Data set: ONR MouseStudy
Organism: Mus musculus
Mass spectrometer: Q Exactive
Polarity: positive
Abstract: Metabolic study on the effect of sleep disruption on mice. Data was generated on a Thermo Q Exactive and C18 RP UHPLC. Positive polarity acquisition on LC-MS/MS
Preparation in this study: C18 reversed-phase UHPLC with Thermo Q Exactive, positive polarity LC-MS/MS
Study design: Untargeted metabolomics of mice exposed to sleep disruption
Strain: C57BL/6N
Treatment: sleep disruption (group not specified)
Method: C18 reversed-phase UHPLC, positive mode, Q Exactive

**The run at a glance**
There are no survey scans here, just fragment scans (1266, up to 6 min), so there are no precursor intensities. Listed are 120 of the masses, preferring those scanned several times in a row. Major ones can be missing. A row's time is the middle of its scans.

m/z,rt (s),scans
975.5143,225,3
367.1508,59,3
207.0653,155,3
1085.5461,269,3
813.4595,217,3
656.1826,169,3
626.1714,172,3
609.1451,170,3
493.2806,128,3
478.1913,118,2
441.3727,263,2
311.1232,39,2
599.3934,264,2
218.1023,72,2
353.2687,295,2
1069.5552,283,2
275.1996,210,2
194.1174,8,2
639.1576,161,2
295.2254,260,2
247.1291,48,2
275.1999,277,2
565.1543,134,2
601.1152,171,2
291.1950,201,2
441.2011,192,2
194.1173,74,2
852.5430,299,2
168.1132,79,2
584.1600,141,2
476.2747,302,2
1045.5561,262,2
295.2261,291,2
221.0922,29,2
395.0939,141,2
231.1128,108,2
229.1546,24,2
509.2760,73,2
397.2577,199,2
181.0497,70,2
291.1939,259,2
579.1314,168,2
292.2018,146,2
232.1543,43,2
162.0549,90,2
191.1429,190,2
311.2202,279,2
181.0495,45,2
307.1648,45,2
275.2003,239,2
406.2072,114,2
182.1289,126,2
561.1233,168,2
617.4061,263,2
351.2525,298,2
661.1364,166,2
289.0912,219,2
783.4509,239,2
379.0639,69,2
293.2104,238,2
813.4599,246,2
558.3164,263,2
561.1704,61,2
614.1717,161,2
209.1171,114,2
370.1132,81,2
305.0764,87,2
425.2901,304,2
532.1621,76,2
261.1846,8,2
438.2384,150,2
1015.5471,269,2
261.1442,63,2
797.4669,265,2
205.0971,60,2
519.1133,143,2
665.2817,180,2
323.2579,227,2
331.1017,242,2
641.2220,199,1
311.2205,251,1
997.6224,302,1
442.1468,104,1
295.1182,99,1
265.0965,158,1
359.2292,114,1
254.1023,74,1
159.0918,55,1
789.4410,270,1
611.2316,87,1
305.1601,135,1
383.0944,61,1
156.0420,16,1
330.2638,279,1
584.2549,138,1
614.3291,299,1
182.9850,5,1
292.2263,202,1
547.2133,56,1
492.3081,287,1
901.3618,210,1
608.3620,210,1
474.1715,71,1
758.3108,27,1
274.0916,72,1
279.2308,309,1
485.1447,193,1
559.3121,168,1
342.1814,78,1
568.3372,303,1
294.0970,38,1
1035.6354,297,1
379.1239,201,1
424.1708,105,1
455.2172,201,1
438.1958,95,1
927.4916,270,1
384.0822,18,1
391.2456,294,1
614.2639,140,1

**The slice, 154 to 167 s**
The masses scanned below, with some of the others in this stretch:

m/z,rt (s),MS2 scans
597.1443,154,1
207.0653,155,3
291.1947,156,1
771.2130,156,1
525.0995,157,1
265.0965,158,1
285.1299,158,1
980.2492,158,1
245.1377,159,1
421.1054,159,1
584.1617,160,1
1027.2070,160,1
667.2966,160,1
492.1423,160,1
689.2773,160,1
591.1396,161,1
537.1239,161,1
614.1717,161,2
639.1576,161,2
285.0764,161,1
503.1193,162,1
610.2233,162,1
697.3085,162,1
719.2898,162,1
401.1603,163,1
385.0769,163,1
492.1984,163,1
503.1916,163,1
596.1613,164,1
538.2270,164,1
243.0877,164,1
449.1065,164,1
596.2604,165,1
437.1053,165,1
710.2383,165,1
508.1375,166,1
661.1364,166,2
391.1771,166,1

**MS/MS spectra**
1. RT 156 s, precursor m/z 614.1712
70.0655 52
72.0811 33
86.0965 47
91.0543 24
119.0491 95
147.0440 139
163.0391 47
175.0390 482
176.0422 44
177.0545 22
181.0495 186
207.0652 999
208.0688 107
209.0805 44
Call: Composition C26H32NO16+; not identified further. (p = 0.94).
Fragment ions: 209.0805: C11H13O4+; 207.0652: C11H11O4+; 181.0495: C9H9O4+; 175.0390: C10H7O3+; 163.0391: C9H7O3+; 147.0440: C9H7O2+; 119.0491: C8H7O+

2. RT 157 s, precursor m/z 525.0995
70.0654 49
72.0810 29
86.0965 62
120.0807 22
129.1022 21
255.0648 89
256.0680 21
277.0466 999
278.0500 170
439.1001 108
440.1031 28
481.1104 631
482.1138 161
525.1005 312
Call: Likely Malonyldaidzin, O=C(O)CC(=O)OCC1OC(Oc2ccc3c(=O)c(-c4ccc(O)cc4)coc3c2)C(O)C(O)C1O or a close isomer (C24H22O12, [M+Na]+). (p = 0.82).
Fragment ions: 525.1005: C24H22NaO12+ precursor; 481.1104: C23H22NaO10+; 439.1001: C21H20NaO9+; 277.0466: C15H10NaO4+; 255.0648: C15H11O4+
Ranked candidates for C24H22O12 [M+Na]+: Malonyldaidzin, O=C(O)CC(=O)OCC1OC(Oc2ccc3c(=O)c(-c4ccc(O)cc4)coc3c2)C(O)C(O)C1O: 0.43; O=C(O)CC(=O)OCC1OC(Oc2cc(O)c3c(=O)c(-c4ccccc4)coc3c2)C(O)C(O)C1O: 0.07; none of these: 0.50

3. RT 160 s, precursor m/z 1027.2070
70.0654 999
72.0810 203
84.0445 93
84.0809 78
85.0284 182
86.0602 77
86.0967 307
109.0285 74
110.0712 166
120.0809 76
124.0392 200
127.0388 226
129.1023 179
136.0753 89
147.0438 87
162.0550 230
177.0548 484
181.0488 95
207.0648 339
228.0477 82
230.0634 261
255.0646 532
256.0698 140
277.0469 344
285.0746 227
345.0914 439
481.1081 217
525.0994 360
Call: Elutes with scan 2, and together they fit one molecule, C24H22O12, as [M+Na]+ there and [2M+Na]+ here. From this scan alone: By mass alone: 120.0809 C8H10N+, 86.0967 C5H12N+, 86.0602 C4H8NO+, 85.0284 C4H5O2+, 84.0809 C5H10N+, 84.0445 C4H6NO+, 72.0810 C4H10N+, 70.0654 C4H8N+. Possible markers: 86.0967 (leucine or isoleucine immonium), 70.0654 (proline immonium).

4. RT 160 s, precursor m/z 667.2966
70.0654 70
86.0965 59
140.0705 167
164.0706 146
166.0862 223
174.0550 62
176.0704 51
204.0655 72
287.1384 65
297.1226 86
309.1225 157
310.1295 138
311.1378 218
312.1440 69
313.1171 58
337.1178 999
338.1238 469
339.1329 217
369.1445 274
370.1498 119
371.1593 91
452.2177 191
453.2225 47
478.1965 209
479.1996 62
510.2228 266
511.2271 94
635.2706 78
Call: Ion C34H43N4O10+, likely [M+H]+ of C34H42N4O10; structure open. (p = 0.70).
Fragment ions: 635.2706: C33H39N4O9+; 510.2228: C27H32N3O7+; 478.1965: C26H28N3O6+; 452.2177: C25H30N3O5+; 371.1593: C20H23N2O5+; 369.1445: C20H21N2O5+; 339.1329: C19H19N2O4+; 337.1178: C19H17N2O4+; 313.1171: C17H17N2O4+; 311.1378: C18H19N2O3+; 310.1295: C15H20NO6+; 309.1225: C18H17N2O3+; 297.1226: C17H17N2O3+; 287.1384: C16H19N2O3+; 204.0655: C11H10NO3+; 176.0704: C10H10NO2+; 174.0550: C10H8NO2+; 166.0862: C9H12NO2+; 164.0706: C9H10NO2+; 140.0705: C7H10NO2+; 86.0965: C5H12N+; 70.0654: C4H8N+

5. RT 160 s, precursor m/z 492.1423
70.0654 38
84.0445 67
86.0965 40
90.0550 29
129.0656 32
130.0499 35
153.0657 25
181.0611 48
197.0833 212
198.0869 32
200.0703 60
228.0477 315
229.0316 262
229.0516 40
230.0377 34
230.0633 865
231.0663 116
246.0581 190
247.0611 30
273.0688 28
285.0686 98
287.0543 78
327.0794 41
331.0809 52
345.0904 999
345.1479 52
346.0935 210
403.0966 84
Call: Reads as metal adduct ion. (p = 0.52)

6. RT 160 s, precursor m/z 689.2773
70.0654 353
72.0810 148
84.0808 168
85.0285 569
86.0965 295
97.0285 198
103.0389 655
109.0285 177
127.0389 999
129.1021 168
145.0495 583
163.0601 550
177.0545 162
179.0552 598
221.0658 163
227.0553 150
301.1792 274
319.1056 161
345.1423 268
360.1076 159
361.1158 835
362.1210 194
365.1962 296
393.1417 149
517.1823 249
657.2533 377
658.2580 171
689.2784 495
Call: Elutes with scan 4, and the two masses fit one molecule, C34H42N4O10, as [M+H]+ there and [M+Na]+ here. The ion is then C34H42N4NaO10+.
Fragment ions: 689.2784: C34H42N4NaO10+ precursor; 657.2533: C33H38N4NaO9+; 177.0545: C10H9O3+; 163.0601: C6H11O5+; 129.1021: C6H13N2O+; 127.0389: C6H7O3+; 109.0285: C6H5O2+; 103.0389: C4H7O3+; 97.0285: C5H5O2+; 86.0965: C5H12N+; 85.0285: C4H5O2+; 84.0808: C5H10N+; 72.0810: C4H10N+; 70.0654: C4H8N+

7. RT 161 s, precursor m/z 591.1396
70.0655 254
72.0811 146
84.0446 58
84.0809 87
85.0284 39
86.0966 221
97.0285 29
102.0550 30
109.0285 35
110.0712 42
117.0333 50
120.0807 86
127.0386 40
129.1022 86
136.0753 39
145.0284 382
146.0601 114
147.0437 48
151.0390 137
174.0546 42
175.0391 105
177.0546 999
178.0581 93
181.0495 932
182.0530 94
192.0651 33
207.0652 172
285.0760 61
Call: By mass alone: 120.0807 C8H10N+, 86.0966 C5H12N+, 84.0809 C5H10N+, 84.0446 C4H6NO+, 72.0811 C4H10N+, 70.0655 C4H8N+. Possible markers: 86.0966 (leucine or isoleucine immonium), 70.0655 (proline immonium).

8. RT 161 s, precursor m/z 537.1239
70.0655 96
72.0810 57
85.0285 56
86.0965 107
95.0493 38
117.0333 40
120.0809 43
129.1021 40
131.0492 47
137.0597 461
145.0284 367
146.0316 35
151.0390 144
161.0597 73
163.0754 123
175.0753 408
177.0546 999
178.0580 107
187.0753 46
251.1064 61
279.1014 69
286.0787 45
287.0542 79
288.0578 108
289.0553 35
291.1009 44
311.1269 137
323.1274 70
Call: By mass alone: 86.0965 C5H12N+, 85.0285 C4H5O2+, 72.0810 C4H10N+, 70.0655 C4H8N+.

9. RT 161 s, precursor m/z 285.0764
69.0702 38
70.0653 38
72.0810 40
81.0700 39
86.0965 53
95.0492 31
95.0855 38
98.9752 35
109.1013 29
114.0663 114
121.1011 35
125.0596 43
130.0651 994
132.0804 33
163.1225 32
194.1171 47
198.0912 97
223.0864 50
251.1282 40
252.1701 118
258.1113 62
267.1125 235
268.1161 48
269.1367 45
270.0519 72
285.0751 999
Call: Tentative composition C16H13O5+. A better scan would help confirm this. Much of the strong signal is not assigned to this ion.

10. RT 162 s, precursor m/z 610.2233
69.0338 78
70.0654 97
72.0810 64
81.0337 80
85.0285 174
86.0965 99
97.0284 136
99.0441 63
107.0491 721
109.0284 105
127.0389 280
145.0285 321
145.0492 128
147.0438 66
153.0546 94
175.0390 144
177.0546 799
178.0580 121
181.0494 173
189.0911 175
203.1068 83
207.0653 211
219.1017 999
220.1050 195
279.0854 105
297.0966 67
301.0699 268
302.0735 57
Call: By mass alone: 86.0965 C5H12N+, 85.0285 C4H5O2+, 81.0337 C5H5O+, 72.0810 C4H10N+, 70.0654 C4H8N+, 69.0338 C4H5O+.

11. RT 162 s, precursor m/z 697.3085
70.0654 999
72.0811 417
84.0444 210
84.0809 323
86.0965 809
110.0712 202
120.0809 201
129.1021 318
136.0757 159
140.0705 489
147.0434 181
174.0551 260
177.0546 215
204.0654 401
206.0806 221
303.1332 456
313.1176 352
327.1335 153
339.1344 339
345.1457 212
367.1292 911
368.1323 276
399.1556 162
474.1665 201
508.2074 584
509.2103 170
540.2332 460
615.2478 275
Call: By mass alone: 120.0809 C8H10N+, 86.0965 C5H12N+, 84.0809 C5H10N+, 84.0444 C4H6NO+, 72.0811 C4H10N+, 70.0654 C4H8N+. Possible markers: 120.0809 (phenylalanine immonium), 86.0965 (leucine or isoleucine immonium), 84.0809 (lysine or pipecolate immonium).

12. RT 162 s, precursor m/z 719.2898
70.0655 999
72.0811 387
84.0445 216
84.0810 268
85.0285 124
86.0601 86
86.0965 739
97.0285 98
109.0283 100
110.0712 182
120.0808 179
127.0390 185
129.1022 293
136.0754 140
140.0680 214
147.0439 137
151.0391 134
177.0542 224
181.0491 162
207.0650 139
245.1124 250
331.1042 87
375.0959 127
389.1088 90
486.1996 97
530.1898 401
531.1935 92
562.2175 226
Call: Tentative composition C35H44N4NaO11+. This ion alone may not settle the call. (p = 0.51).
Fragment ions: 245.1124: C10H17N2O5+; 177.0542: C10H9O3+; 151.0391: C8H7O3+; 147.0439: C9H7O2+; 140.0680: C5H11NNaO2+; 136.0754: C8H10NO+; 129.1022: C6H13N2O+; 127.0390: C6H7O3+; 120.0808: C8H10N+; 110.0712: C5H8N3+; 109.0283: C6H5O2+; 97.0285: C5H5O2+; 86.0965: C5H12N+; 86.0601: C4H8NO+; 85.0285: C4H5O2+; 84.0810: C5H10N+; 84.0445: C4H6NO+; 72.0811: C4H10N+; 70.0655: C4H8N+

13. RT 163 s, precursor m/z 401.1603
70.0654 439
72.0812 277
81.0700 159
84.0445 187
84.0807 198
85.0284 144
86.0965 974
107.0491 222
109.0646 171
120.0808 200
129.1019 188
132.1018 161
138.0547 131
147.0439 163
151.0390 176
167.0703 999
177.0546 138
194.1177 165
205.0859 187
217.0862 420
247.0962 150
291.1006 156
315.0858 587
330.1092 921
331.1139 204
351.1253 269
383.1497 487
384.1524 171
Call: Tentative formulas, best first: C23H21N4O3+, score 0.61. Top candidate: [M+H]+ of C23H20N4O3. Under C23H21N4O3+: assigned ions: 383.1497 C23H19N4O2+, 351.1253 C22H15N4O+, 315.0858 C18H11N4O2+, 291.1006 C19H15O3+, 247.0962 C15H11N4+, 217.0862 C13H13O3+, 205.0859 C12H13O3+, 177.0546 C10H9O3+, 167.0703 C9H11O3+, 151.0390 C8H7O3+, 147.0439 C9H7O2+, 138.0547 C7H8NO2+, 120.0808 C8H10N+, 109.0646 C7H9O+, 107.0491 C7H7O+, 86.0965 C5H12N+, 85.0284 C4H5O2+, 84.0807 C5H10N+, 84.0445 C4H6NO+, 81.0700 C6H9+, 72.0812 C4H10N+, 70.0654 C4H8N+. Losses from the precursor: H2O to 383.1497.

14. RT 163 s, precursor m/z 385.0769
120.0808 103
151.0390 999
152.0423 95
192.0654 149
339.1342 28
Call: Tentative formulas, best first: C20H18ClN2O2S+, score 0.18. By mass alone: 120.0808 C8H10N+.

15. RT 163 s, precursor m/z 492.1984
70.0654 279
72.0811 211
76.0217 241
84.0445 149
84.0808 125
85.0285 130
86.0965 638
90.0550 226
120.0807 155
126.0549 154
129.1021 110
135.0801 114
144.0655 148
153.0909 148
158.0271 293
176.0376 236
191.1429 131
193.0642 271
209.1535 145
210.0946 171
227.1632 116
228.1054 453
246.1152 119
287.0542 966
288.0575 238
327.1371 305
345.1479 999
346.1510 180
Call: Tentative composition C20H34N3O9S+. (p = 0.74).
Fragment ions: 345.1479: C15H25N2O5S+; 327.1371: C15H23N2O4S+; 287.0542: C7H15N2O8S+; 246.1152: C11H20NO3S+; 228.1054: C11H18NO2S+; 227.1632: C13H23O3+; 210.0946: C11H16NOS+; 209.1535: C13H21O2+; 191.1429: C13H19O+; 176.0376: C6H10NO3S+; 158.0271: C6H8NO2S+; 153.0909: C9H13O2+; 144.0655: C6H10NO3+; 135.0801: C9H11O+; 129.1021: C6H13N2O+; 126.0549: C6H8NO2+; 120.0807: C8H10N+; 90.0550: C3H8NO2+; 86.0965: C5H12N+; 85.0285: C4H5O2+; 84.0808: C5H10N+; 84.0445: C4H6NO+; 76.0217: C2H6NS+; 72.0811: C4H10N+; 70.0654: C4H8N+

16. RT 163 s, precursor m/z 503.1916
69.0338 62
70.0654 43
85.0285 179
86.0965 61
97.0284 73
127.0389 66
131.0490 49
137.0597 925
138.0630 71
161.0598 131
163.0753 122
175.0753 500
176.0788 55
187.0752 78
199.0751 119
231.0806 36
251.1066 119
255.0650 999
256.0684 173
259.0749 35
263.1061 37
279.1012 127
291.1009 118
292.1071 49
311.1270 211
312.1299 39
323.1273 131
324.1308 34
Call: [M+H-H2O]+ of C26H32O11; a weak lead is Dehydrodiconiferyl alcohol 4-O-beta-D-glucopyranoside, COc1cc(C2Oc3c(OC)cc(C=CCO)cc3C2CO)ccc1OC1OC(CO)C(O)C(O)C1O or something close to it. (p = 0.60).
Fragment ions: 323.1273: C20H19O4+; 311.1270: C19H19O4+; 291.1009: C19H15O3+; 279.1012: C18H15O3+; 255.0650: C15H11O4+; 251.1066: C17H15O2+; 199.0751: C13H11O2+; 187.0752: C12H11O2+; 175.0753: C11H11O2+; 163.0753: C10H11O2+; 161.0598: C10H9O2+; 137.0597: C8H9O2+; 131.0490: C9H7O+; 127.0389: C6H7O3+; 97.0284: C5H5O2+; 85.0285: C4H5O2+; 69.0338: C4H5O+
Ranked candidates for C26H32O11 [M+H-H2O]+: Dehydrodiconiferyl alcohol 4-O-beta-D-glucopyranoside, COc1cc(C2Oc3c(OC)cc(C=CCO)cc3C2CO)ccc1OC1OC(CO)C(O)C(O)C1O: 0.34; none of these: 0.66

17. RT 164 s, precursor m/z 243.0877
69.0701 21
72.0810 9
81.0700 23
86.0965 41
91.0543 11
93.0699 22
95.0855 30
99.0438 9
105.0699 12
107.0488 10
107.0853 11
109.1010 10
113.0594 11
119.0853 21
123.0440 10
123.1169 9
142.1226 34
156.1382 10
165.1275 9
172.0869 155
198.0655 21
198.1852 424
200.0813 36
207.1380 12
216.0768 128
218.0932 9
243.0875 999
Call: Likely lumichrome, Cc1cc2nc3[nH]c(=O)[nH]c(=O)c3nc2cc1C (C12H10N4O2, [M+H]+).

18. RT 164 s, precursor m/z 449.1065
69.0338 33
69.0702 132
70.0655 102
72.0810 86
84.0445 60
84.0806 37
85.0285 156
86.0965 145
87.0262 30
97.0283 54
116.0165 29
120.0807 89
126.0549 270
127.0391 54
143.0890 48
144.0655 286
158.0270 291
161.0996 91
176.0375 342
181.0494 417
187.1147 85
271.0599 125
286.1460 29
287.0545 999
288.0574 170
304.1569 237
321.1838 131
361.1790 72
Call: Losses from the precursor: C6H10O5 to 287.0545. By mass alone: 144.0655 C6H10NO3+, 120.0807 C8H10N+, 86.0965 C5H12N+, 85.0285 C4H5O2+, 84.0445 C4H6NO+, 72.0810 C4H10N+, 70.0655 C4H8N+, 69.0702 C5H9+.

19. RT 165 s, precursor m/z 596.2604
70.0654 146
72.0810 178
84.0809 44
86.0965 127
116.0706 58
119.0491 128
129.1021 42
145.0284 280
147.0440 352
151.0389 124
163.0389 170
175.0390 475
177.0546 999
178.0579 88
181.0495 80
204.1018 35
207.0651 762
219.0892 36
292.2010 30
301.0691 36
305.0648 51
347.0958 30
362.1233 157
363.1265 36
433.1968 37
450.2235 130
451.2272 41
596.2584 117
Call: By mass alone: 116.0706 C5H10NO2+, 86.0965 C5H12N+, 72.0810 C4H10N+, 70.0654 C4H8N+.

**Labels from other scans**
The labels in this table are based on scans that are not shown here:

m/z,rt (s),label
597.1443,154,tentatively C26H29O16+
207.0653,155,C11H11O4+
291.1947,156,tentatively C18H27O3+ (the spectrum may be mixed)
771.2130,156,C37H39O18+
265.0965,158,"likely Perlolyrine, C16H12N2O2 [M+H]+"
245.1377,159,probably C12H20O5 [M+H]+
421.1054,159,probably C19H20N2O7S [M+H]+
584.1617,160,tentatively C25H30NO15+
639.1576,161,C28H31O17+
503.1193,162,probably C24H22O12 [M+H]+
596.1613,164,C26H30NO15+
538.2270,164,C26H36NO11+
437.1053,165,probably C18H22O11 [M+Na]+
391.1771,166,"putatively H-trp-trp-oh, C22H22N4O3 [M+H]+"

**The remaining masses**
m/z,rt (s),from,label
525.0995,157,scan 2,"likely Malonyldaidzin or an isomer, C24H22O12 [M+Na]+"
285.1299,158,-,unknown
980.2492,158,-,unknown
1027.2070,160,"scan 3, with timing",probably [2M+Na]+ of the molecule that gives 525.0995 (likely Malonyldaidzin or an isomer)
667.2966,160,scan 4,probably C34H42N4O10 [M+H]+
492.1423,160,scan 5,probably a metal adduct ion
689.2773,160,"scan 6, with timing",probably [M+Na]+ of the molecule that gives 667.2966 (C34H42N4O10)
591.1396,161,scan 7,unknown
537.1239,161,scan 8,unknown
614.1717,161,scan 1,C26H32NO16+
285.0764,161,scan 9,tentatively C16H13O5+ (the spectrum may be mixed)
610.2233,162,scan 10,unknown
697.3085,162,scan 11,unknown
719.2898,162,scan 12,tentatively C35H44N4NaO11+
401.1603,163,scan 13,unknown
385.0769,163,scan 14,unknown
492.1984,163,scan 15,tentatively C20H34N3O9S+
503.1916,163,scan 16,"tentatively Dehydrodiconiferyl alcohol 4-O-beta-D-glucopyranoside or an isomer, C26H32O11 [M+H-H2O]+"
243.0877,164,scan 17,"likely lumichrome, C12H10N4O2 [M+H]+"
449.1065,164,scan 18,unknown
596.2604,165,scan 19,unknown
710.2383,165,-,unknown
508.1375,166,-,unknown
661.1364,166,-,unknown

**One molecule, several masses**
- At 157 s, 2 masses probably come from one molecule, likely Malonyldaidzin or an isomer (C24H22O12): 525.0995 [M+Na]+ and 1027.2070 [2M+Na]+.
- At 160 s, 2 masses probably come from one molecule, C34H42N4O10: 667.2966 [M+H]+ and 689.2773 [M+Na]+.